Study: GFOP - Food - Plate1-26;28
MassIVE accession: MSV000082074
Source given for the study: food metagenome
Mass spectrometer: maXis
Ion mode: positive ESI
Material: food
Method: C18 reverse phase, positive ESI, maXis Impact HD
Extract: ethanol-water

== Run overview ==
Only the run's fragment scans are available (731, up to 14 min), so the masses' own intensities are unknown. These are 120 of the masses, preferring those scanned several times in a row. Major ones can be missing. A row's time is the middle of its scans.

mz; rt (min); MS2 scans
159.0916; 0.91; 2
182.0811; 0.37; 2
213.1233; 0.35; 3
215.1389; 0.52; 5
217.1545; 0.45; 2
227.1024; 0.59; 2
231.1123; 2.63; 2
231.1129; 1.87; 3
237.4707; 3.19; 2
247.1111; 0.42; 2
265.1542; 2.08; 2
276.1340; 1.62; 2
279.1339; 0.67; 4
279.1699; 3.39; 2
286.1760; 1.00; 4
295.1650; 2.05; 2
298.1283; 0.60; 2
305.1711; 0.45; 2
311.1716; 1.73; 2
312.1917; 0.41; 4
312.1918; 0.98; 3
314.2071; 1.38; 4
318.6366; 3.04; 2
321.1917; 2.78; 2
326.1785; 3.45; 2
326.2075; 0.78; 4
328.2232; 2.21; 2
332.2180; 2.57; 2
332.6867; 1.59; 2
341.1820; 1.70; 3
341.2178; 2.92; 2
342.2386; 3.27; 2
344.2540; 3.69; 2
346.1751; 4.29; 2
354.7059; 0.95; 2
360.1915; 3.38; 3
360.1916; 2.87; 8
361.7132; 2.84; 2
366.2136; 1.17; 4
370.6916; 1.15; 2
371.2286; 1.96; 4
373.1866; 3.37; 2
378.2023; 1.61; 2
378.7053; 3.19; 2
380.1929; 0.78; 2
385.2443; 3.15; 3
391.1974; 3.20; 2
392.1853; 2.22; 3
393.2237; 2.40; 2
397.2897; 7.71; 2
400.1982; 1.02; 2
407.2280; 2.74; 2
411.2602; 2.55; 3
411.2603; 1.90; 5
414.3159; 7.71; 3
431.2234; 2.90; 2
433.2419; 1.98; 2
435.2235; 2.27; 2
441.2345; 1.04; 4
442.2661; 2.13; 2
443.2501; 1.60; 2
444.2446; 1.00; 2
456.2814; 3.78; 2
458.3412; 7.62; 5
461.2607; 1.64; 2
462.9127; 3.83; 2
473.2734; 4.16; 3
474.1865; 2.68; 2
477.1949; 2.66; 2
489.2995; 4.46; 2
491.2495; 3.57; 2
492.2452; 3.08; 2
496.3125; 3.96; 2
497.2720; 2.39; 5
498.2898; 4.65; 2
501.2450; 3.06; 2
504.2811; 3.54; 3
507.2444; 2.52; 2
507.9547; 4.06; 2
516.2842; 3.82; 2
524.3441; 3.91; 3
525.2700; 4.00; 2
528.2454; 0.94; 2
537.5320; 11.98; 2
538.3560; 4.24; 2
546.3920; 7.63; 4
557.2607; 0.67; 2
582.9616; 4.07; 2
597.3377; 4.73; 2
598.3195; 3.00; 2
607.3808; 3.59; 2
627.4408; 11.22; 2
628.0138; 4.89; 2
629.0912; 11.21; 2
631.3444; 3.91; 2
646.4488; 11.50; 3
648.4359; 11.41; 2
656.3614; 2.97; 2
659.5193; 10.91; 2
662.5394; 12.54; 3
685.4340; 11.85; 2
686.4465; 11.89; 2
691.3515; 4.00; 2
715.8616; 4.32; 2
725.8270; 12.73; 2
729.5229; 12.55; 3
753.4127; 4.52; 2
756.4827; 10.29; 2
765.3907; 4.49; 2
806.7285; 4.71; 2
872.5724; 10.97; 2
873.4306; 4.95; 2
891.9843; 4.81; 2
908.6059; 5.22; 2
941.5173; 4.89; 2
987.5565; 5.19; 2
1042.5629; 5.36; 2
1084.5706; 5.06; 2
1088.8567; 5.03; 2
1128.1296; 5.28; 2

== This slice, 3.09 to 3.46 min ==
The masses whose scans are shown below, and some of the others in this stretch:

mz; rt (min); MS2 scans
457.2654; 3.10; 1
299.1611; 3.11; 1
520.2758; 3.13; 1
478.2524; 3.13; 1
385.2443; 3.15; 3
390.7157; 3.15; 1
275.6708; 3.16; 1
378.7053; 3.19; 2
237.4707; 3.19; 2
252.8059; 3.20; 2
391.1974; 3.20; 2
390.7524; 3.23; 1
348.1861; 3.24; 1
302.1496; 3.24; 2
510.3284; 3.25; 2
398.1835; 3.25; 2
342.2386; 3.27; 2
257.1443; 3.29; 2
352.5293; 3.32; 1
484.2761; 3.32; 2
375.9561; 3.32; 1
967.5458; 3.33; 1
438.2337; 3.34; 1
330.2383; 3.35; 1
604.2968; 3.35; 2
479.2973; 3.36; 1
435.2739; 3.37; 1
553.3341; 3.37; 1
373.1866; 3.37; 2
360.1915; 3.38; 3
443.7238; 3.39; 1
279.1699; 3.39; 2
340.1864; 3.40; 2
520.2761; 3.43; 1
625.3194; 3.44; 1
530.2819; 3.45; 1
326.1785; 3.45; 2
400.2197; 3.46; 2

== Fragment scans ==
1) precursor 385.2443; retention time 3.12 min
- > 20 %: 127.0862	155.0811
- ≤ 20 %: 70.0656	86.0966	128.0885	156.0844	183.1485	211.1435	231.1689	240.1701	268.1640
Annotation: Ion C18H33N4O5+, likely [M+H]+ of C18H32N4O5; structure open. Estimated probability 0.97.
Fragment ions:
- 70.0656: C4H8N+
- 86.0966: C5H12N+
- 127.0862: C6H11N2O+
- 155.0811: C7H11N2O2+
- 183.1485: C10H19N2O+
- 211.1435: C11H19N2O2+ (C7H14N2O3 lost)
- 240.1701: C12H22N3O2+ (C6H11NO3 lost)
Candidates for C18H32N4O5 [M+H]+, with the chance of each:
- CCC(C)C(NC(=O)C1CCCN1C(=O)CN)C(=O)NC(C(=O)O)C(C)C (in silico) (0.13)
- CC(C)CC(NC(=O)C1CCCN1C(=O)CN)C(=O)NC(C(=O)O)C(C)C (in silico) (0.03)
- none of these (0.84)

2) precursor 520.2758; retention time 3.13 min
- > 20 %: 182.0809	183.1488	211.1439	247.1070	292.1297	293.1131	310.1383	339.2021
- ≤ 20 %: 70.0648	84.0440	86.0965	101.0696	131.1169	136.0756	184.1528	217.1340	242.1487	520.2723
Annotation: Ion C25H38N5O7+, likely [M+H]+ of C25H37N5O7; structure open. Estimated probability 0.98. Class: Polypeptides.
Fragment ions:
- 70.0648: C4H8N+
- 84.0440: C4H6NO+
- 86.0965: C5H12N+
- 131.1169: C6H15N2O+
- 136.0756: C8H10NO+
- 182.0809: C9H12NO3+
- 183.1488: C10H19N2O+
- 211.1439: C11H19N2O2+
- 217.1340: C13H17N2O+
- 242.1487: C11H20N3O3+
- 247.1070: C13H15N2O3+
- 292.1297: C14H18N3O4+
- 293.1131: C14H17N2O5+
- 310.1383: C14H20N3O5+
- 339.2021: C16H27N4O4+ (C9H11NO3 lost)
- 520.2723: C25H38N5O7+ precursor
Candidates for C25H37N5O7 [M+H]+, with the chance of each:
- CC(C)CC(NC(=O)C1CCCN1)C(=O)NC(CCC(N)=O)C(=O)NC(Cc1ccc(O)cc1)C(=O)O (in silico) (0.07)
- CCC(C)C(NC(=O)C1CCCN1)C(=O)NC(CCC(N)=O)C(=O)NC(Cc1ccc(O)cc1)C(=O)O (in silico) (0.07)
- none of these (0.86)

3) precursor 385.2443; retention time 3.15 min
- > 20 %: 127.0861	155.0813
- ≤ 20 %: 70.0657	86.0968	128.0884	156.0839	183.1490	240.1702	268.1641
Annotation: Ion C18H33N4O5+, likely [M+H]+ of C18H32N4O5; structure open. Estimated probability 0.97.
Fragment ions:
- 70.0657: C4H8N+
- 127.0861: C6H11N2O+
- 155.0813: C7H11N2O2+
- 183.1490: C10H19N2O+
- 240.1702: C12H22N3O2+ (C6H11NO3 lost)
- 268.1641: C13H22N3O3+ (C5H11NO2 lost)
Candidates for C18H32N4O5 [M+H]+, with the chance of each:
- CCC(C)C(NC(=O)C1CCCN1C(=O)CN)C(=O)NC(C(=O)O)C(C)C (in silico) (0.13)
- CC(C)CC(NC(=O)C1CCCN1C(=O)CN)C(=O)NC(C(=O)O)C(C)C (in silico) (0.03)
- none of these (0.84)

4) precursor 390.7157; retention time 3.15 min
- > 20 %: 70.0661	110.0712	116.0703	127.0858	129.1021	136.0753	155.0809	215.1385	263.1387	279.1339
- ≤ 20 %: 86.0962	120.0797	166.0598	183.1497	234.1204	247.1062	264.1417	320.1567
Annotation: Small ions: 136.0753 C8H10NO+, 129.1021 C6H13N2O+, 116.0703 C5H10NO2+, 110.0712 C5H8N3+, 86.0962 C5H12N+. No formula scored well. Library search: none.

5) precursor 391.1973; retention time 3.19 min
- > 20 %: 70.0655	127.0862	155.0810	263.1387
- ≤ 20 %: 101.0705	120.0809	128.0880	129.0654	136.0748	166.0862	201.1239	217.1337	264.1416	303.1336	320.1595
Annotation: Ion C19H27N4O5+, likely [M+H]+ of C19H26N4O5; structure open. Estimated probability 0.98.
Fragment ions:
- 70.0655: C4H8N+
- 120.0809: C8H10N+
- 127.0862: C6H11N2O+
- 129.0654: C5H9N2O2+
- 136.0748: C8H10NO+
- 155.0810: C7H11N2O2+
- 166.0862: C9H12NO2+
- 217.1337: C13H17N2O+ (C6H10N2O4 lost)
- 263.1387: C14H19N2O3+ (C5H8N2O2 lost)
- 320.1595: C16H22N3O4+ (C3H5NO lost)
Candidates for C19H26N4O5 [M+H]+, with the chance of each:
- CC(N)C(=O)NCC(=O)N1CCCC1C(=O)NC(Cc1ccccc1)C(=O)O (in silico) (0.22)
- none of these (0.78)

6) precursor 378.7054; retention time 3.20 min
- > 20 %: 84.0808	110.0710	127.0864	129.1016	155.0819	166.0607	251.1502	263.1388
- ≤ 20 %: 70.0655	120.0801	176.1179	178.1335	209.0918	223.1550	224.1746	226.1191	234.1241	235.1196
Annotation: Small ions: 155.0819 C7H11N2O2+, 127.0864 C6H11N2O+, 120.0801 C8H10N+, 110.0710 C5H8N3+, 84.0808 C5H10N+, 70.0655 C4H8N+. No formula scored well. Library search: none.

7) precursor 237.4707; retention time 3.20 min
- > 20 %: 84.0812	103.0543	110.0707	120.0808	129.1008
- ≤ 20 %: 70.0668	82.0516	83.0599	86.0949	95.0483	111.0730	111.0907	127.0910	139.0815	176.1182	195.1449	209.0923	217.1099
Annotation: No formula scored well. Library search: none.

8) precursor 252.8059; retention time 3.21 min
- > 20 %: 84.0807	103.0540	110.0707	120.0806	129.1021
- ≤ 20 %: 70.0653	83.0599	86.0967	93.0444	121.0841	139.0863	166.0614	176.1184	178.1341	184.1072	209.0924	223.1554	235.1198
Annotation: No formula scored well. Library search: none.

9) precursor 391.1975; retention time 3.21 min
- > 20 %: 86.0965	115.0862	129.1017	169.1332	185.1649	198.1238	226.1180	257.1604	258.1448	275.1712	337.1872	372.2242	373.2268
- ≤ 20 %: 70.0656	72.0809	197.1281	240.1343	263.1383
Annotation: Ion C19H27N4O5+, likely [M+H]+ of C19H26N4O5; structure open. A better scan would help confirm this. Estimated probability 0.92.
Fragment ions:
- 70.0656: C4H8N+
- 72.0809: C4H10N+
- 86.0965: C5H12N+
- 115.0862: C5H11N2O+
- 129.1017: C6H13N2O+
- 169.1332: C9H17N2O+
- 185.1649: C10H21N2O+
- 197.1281: C10H17N2O2+ (C9H10N2O3 lost)
- 198.1238: C9H16N3O2+ (C10H11NO3 lost)
- 226.1180: C10H16N3O3+ (C9H11NO2 lost)
- 240.1343: C11H18N3O3+ (C8H9NO2 lost)
- 257.1604: C11H21N4O3+ (C8H6O2 lost)
- 258.1448: C11H20N3O4+ (C8H7NO lost)
- 263.1383: C14H19N2O3+ (C5H8N2O2 lost)
- 275.1712: C11H23N4O4+ (C8H4O lost)
- 337.1872: C16H25N4O4+ (C3H2O lost)
Candidates for C19H26N4O5 [M+H]+, with the chance of each:
- CC(N)C(=O)NCC(=O)N1CCCC1C(=O)NC(Cc1ccccc1)C(=O)O (in silico) (0.20)
- none of these (0.80)

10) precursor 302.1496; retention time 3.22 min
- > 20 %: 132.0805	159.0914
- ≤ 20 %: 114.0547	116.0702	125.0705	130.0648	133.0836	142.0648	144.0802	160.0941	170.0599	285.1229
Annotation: Level 3: C16H19N3O3 | [M+H]+ | trp-pro or isomer | NC(Cc1c[nH]c2ccccc12)C(=O)N1CCCC1C(=O)O.
Fragment ions:
- 132.0805: C9H10N+ (C7H10N2O3 lost)
- 144.0802: C10H10N+ (C6H10N2O3 lost)
- 159.0914: C10H11N2+ (C6H9NO3 lost)
- 170.0599: C11H8NO+ (C5H12N2O2 lost)
- 285.1229: C16H17N2O3+ (NH3 lost)

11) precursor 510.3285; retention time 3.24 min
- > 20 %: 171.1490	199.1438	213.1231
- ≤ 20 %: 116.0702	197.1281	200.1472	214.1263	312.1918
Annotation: Ion C25H44N5O6+, likely [M+H]+ of C25H43N5O6; structure open. Estimated probability 0.96. Class: Polypeptides.
Fragment ions:
- 116.0702: C5H10NO2+
- 171.1490: C9H19N2O+
- 197.1281: C10H17N2O2+
- 199.1438: C10H19N2O2+
- 213.1231: C10H17N2O3+
Candidates for C25H43N5O6 [M+H]+, with the chance of each:
- CC(C)C(N)C(=O)NC(C(=O)NC(C(=O)N1CCCC1C(=O)N1CCCC1C(=O)O)C(C)C)C(C)C (0.49)
- CC(C)C(N)C(=O)NC(C(=O)N1CCCC1C(=O)NC(C(=O)N1CCCC1C(=O)O)C(C)C)C(C)C (0.03)
- none of these (0.48)

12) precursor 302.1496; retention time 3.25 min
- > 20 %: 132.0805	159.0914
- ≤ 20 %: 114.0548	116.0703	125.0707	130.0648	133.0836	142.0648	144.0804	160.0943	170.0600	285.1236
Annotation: Formula C16H19N3O3, ion [M+H]+. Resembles trp-pro (NC(Cc1c[nH]c2ccccc12)C(=O)N1CCCC1C(=O)O) but not peak for peak; possibly an isomer.
Fragment ions:
- 132.0805: C9H10N+ (C7H10N2O3 lost)
- 144.0804: C10H10N+ (C6H10N2O3 lost)
- 159.0914: C10H11N2+ (C6H9NO3 lost)
- 170.0600: C11H8NO+ (C5H12N2O2 lost)
- 285.1236: C16H17N2O3+ (NH3 lost)

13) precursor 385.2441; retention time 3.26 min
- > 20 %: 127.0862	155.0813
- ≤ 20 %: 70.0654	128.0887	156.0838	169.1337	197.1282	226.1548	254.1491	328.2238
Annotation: Ion C18H33N4O5+, likely [M+H]+ of C18H32N4O5; structure open. Estimated probability 0.99.
Fragment ions:
- 70.0654: C4H8N+
- 127.0862: C6H11N2O+
- 155.0813: C7H11N2O2+
- 169.1337: C9H17N2O+
- 197.1282: C10H17N2O2+ (C8H16N2O3 lost)
- 226.1548: C11H20N3O2+ (C7H13NO3 lost)
- 254.1491: C12H20N3O3+ (C6H13NO2 lost)

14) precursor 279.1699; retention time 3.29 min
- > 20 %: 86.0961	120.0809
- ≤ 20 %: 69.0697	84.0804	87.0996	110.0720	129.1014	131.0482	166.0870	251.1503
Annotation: Putatively H-Leu-Phe-OH (C15H22N2O3, [M+H]+): CC(C)CC(N)C(=O)NC(Cc1ccccc1)C(=O)O Stereochemistry is not determined.
Fragment ions:
- 69.0697: C5H9+
- 84.0804: C5H10N+ (C10H13NO3 lost)
- 86.0961: C5H12N+ (C10H11NO3 lost)
- 120.0809: C8H10N+ (C7H13NO3 lost)
- 129.1014: C6H13N2O+ (C9H10O2 lost)
- 166.0870: C9H12NO2+ (C6H11NO lost)

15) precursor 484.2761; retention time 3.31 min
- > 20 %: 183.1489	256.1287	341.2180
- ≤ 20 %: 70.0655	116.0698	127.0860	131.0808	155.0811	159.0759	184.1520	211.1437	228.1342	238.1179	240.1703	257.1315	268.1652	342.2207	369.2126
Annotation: Ion C22H38N5O7+, likely [M+H]+ of C22H37N5O7; structure open. Estimated probability 1.00. Class: Polypeptides.
Fragment ions:
- 70.0655: C4H8N+
- 116.0698: C5H10NO2+
- 127.0860: C6H11N2O+
- 131.0808: C5H11N2O2+
- 155.0811: C7H11N2O2+
- 159.0759: C6H11N2O3+
- 183.1489: C10H19N2O+
- 211.1437: C11H19N2O2+
- 240.1703: C12H22N3O2+
- 256.1287: C11H18N3O4+
- 268.1652: C13H22N3O3+
- 341.2180: C16H29N4O4+ (C6H9NO3 lost)
- 369.2126: C17H29N4O5+ (C5H9NO2 lost)

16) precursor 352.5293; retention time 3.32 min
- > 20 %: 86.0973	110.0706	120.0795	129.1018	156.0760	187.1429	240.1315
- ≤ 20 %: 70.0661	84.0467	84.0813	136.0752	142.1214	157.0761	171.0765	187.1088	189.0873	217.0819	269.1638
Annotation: Small ions: 136.0752 C8H10NO+, 129.1018 C6H13N2O+, 110.0706 C5H8N3+. No formula scored well. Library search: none.

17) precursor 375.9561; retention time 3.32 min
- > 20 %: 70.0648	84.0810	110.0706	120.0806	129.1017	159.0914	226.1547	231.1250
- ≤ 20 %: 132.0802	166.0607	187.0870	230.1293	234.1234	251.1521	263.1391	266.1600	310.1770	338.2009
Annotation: Small ions: 159.0914 C10H11N2+, 132.0802 C9H10N+, 120.0806 C8H10N+, 110.0706 C5H8N3+, 84.0810 C5H10N+, 70.0648 C4H8N+. No formula scored well. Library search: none.

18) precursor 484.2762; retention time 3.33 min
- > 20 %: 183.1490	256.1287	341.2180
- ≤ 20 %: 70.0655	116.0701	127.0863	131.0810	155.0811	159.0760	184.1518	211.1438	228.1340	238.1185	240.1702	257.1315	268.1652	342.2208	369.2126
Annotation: Ion C22H38N5O7+, likely [M+H]+ of C22H37N5O7; structure open. Estimated probability 1.00.
Fragment ions:
- 70.0655: C4H8N+
- 116.0701: C5H10NO2+
- 127.0863: C6H11N2O+
- 131.0810: C5H11N2O2+
- 155.0811: C7H11N2O2+
- 159.0760: C6H11N2O3+
- 183.1490: C10H19N2O+
- 211.1438: C11H19N2O2+
- 240.1702: C12H22N3O2+
- 256.1287: C11H18N3O4+
- 341.2180: C16H29N4O4+ (C6H9NO3 lost)
- 369.2126: C17H29N4O5+ (C5H9NO2 lost)

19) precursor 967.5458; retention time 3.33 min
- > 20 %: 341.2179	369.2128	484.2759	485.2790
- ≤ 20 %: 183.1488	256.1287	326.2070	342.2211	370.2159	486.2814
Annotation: Appears at about the same time as scan 15, and the two masses fit one molecule, C22H37N5O7, as [M+H]+ there and [2M+H]+ here. So this ion is probably C44H75N10O14+.
Fragment ions:
- 183.1488: C10H19N2O+
- 256.1287: C11H18N3O4+

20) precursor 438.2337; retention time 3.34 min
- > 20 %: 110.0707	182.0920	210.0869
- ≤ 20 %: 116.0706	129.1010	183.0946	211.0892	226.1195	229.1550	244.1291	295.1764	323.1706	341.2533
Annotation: Ion C20H32N5O6+, likely [M+H]+ of C20H31N5O6; structure open. Estimated probability 0.94.
Fragment ions:
- 110.0707: C5H8N3+
- 116.0706: C5H10NO2+
- 182.0920: C8H12N3O2+
- 210.0869: C9H12N3O3+
- 229.1550: C11H21N2O3+
- 295.1764: C14H23N4O3+ (C6H9NO3 lost)
- 323.1706: C15H23N4O4+ (C5H9NO2 lost)
Candidates for C20H31N5O6 [M+H]+, with the chance of each:
- CC(C)CC(NC(=O)C(Cc1cnc[nH]1)NC(=O)C(C)O)C(=O)N1CCCC1C(=O)O (in silico) (0.05)
- CCC(C)C(NC(=O)C(Cc1cnc[nH]1)NC(=O)C(C)O)C(=O)N1CCCC1C(=O)O (in silico) (0.05)
- none of these (0.90)

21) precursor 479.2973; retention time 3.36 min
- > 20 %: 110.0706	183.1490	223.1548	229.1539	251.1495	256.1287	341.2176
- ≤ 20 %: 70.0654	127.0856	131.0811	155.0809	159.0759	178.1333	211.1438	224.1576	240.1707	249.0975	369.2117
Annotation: Ion formula probably C23H39N6O5+. Estimated probability 0.57.
Fragment ions:
- 70.0654: C4H8N+
- 110.0706: C5H8N3+
- 127.0856: C6H11N2O+
- 131.0811: C5H11N2O2+
- 155.0809: C7H11N2O2+
- 159.0759: C6H11N2O3+
- 178.1333: C10H16N3+
- 183.1490: C10H19N2O+
- 211.1438: C11H19N2O2+
- 223.1548: C11H19N4O+
- 229.1539: C11H21N2O3+
- 240.1707: C12H22N3O2+
- 249.0975: C11H13N4O3+
- 251.1495: C12H19N4O2+
- 256.1287: C11H18N3O4+
- 341.2176: C16H29N4O4+ (C7H10N2O lost)
- 369.2117: C17H29N4O5+ (C6H10N2 lost)

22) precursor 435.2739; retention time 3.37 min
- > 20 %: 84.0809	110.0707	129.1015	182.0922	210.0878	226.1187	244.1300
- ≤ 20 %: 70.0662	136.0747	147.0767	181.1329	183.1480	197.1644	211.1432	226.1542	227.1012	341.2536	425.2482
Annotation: Small ions: 147.0767 C5H11N2O3+, 110.0707 C5H8N3+, 84.0809 C5H10N+. No formula scored well. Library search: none.

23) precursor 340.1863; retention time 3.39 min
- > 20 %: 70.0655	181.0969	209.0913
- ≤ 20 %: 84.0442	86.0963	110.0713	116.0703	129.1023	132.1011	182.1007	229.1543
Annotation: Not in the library, but it fragments like PyroGlu-Pro (O=C1CCC(C(=O)N2CCCC2C(=O)O)N1) offset by +113.0841 = +C6H11NO. Formula C16H25N3O5, [M+H]+. The formula is firmer than the structure.
Fragment ions:
- 70.0655: C4H8N+
- 84.0442: C4H6NO+
- 86.0963: C5H12N+
- 116.0703: C5H10NO2+
- 181.0969: C9H13N2O2+ (C7H13NO3 lost)
- 209.0913: C10H13N2O3+ (C6H13NO2 lost)
- 229.1543: C11H21N2O3+ (C5H5NO2 lost)

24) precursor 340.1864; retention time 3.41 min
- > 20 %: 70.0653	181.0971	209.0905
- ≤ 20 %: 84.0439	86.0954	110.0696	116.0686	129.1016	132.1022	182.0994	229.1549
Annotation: Ion C16H26N3O5+, likely [M+H]+ of C16H25N3O5; structure open. Estimated probability 0.96. Class: Polypeptides.
Fragment ions:
- 70.0653: C4H8N+
- 84.0439: C4H6NO+
- 86.0954: C5H12N+
- 129.1016: C6H13N2O+
- 132.1022: C6H14NO2+
- 181.0971: C9H13N2O2+ (C7H13NO3 lost)
- 229.1549: C11H21N2O3+ (C5H5NO2 lost)
Candidates for C16H25N3O5 [M+H]+, with the chance of each:
- CCC(C)C(NC(=O)C1CCCN1C(=O)C1CCC(=O)N1)C(=O)O (in silico) (0.06)
- CC(C)CC(NC(=O)C1CCCN1C(=O)C1CCC(=O)N1)C(=O)O (in silico) (0.04)
- none of these (0.90)

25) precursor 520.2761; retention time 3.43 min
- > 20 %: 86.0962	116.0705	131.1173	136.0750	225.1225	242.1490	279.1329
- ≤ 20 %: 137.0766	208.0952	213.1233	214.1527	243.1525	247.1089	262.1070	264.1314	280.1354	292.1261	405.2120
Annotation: Ion C25H38N5O7+, likely [M+H]+ of C25H37N5O7; structure open. Estimated probability 1.00.
Fragment ions:
- 86.0962: C5H12N+
- 116.0705: C5H10NO2+
- 131.1173: C6H15N2O+
- 136.0750: C8H10NO+
- 208.0952: C9H12N4O2+•
- 213.1233: C10H17N2O3+
- 225.1225: C11H17N2O3+
- 242.1490: C11H20N3O3+
- 262.1070: C14H16NO4+
- 279.1329: C14H19N2O4+
- 405.2120: C20H29N4O5+ (C5H9NO2 lost)
Candidates for C25H37N5O7 [M+H]+, with the chance of each:
- CC(C)CC(N)C(=O)NC(CCC(N)=O)C(=O)NC(Cc1ccc(O)cc1)C(=O)N1CCCC1C(=O)O (in silico) (0.20)
- CCC(C)C(N)C(=O)NC(CCC(N)=O)C(=O)NC(Cc1ccc(O)cc1)C(=O)N1CCCC1C(=O)O (in silico) (0.04)
- none of these (0.76)

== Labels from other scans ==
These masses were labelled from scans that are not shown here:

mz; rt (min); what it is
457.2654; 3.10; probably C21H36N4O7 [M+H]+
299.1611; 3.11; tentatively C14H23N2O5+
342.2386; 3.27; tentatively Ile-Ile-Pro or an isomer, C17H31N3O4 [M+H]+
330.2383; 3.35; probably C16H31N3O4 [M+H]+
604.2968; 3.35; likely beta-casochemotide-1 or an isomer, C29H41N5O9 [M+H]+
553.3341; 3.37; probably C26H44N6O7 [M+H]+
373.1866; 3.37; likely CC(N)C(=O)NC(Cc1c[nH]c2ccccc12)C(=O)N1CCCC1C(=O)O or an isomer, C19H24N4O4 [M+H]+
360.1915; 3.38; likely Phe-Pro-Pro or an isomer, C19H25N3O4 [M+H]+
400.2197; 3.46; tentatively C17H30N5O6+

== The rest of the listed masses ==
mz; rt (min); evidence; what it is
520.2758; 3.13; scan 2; probably C25H37N5O7 [M+H]+
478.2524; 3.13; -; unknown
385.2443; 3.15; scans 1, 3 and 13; probably C18H32N4O5 [M+H]+
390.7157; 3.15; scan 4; unknown
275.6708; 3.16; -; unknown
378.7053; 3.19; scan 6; unknown
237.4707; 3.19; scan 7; unknown
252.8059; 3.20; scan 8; unknown
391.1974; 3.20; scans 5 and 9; probably C19H26N4O5 [M+H]+
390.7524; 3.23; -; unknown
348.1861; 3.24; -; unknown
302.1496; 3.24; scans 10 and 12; tentatively trp-pro or an isomer, C16H19N3O3 [M+H]+
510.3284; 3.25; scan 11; probably C25H43N5O6 [M+H]+
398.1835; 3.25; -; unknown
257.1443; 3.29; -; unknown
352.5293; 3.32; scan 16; unknown
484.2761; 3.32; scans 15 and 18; probably C22H37N5O7 [M+H]+
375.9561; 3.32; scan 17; unknown
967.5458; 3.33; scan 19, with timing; probably [2M+H]+ of the molecule that gives 484.2761 (C22H37N5O7)
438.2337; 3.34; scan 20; probably C20H31N5O6 [M+H]+
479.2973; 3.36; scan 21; tentatively C23H39N6O5+
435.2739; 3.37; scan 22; unknown
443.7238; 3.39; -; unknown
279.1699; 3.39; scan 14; putatively H-Leu-Phe-OH or an isomer, C15H22N2O3 [M+H]+
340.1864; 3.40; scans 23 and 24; probably C16H25N3O5 [M+H]+
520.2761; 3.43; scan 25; probably C25H37N5O7 [M+H]+
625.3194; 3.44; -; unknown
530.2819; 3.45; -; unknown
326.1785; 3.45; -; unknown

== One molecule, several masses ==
- At 3.32 min, 2 masses probably come from one molecule, C22H37N5O7: 484.2761 [M+H]+ and 967.5458 [2M+H]+.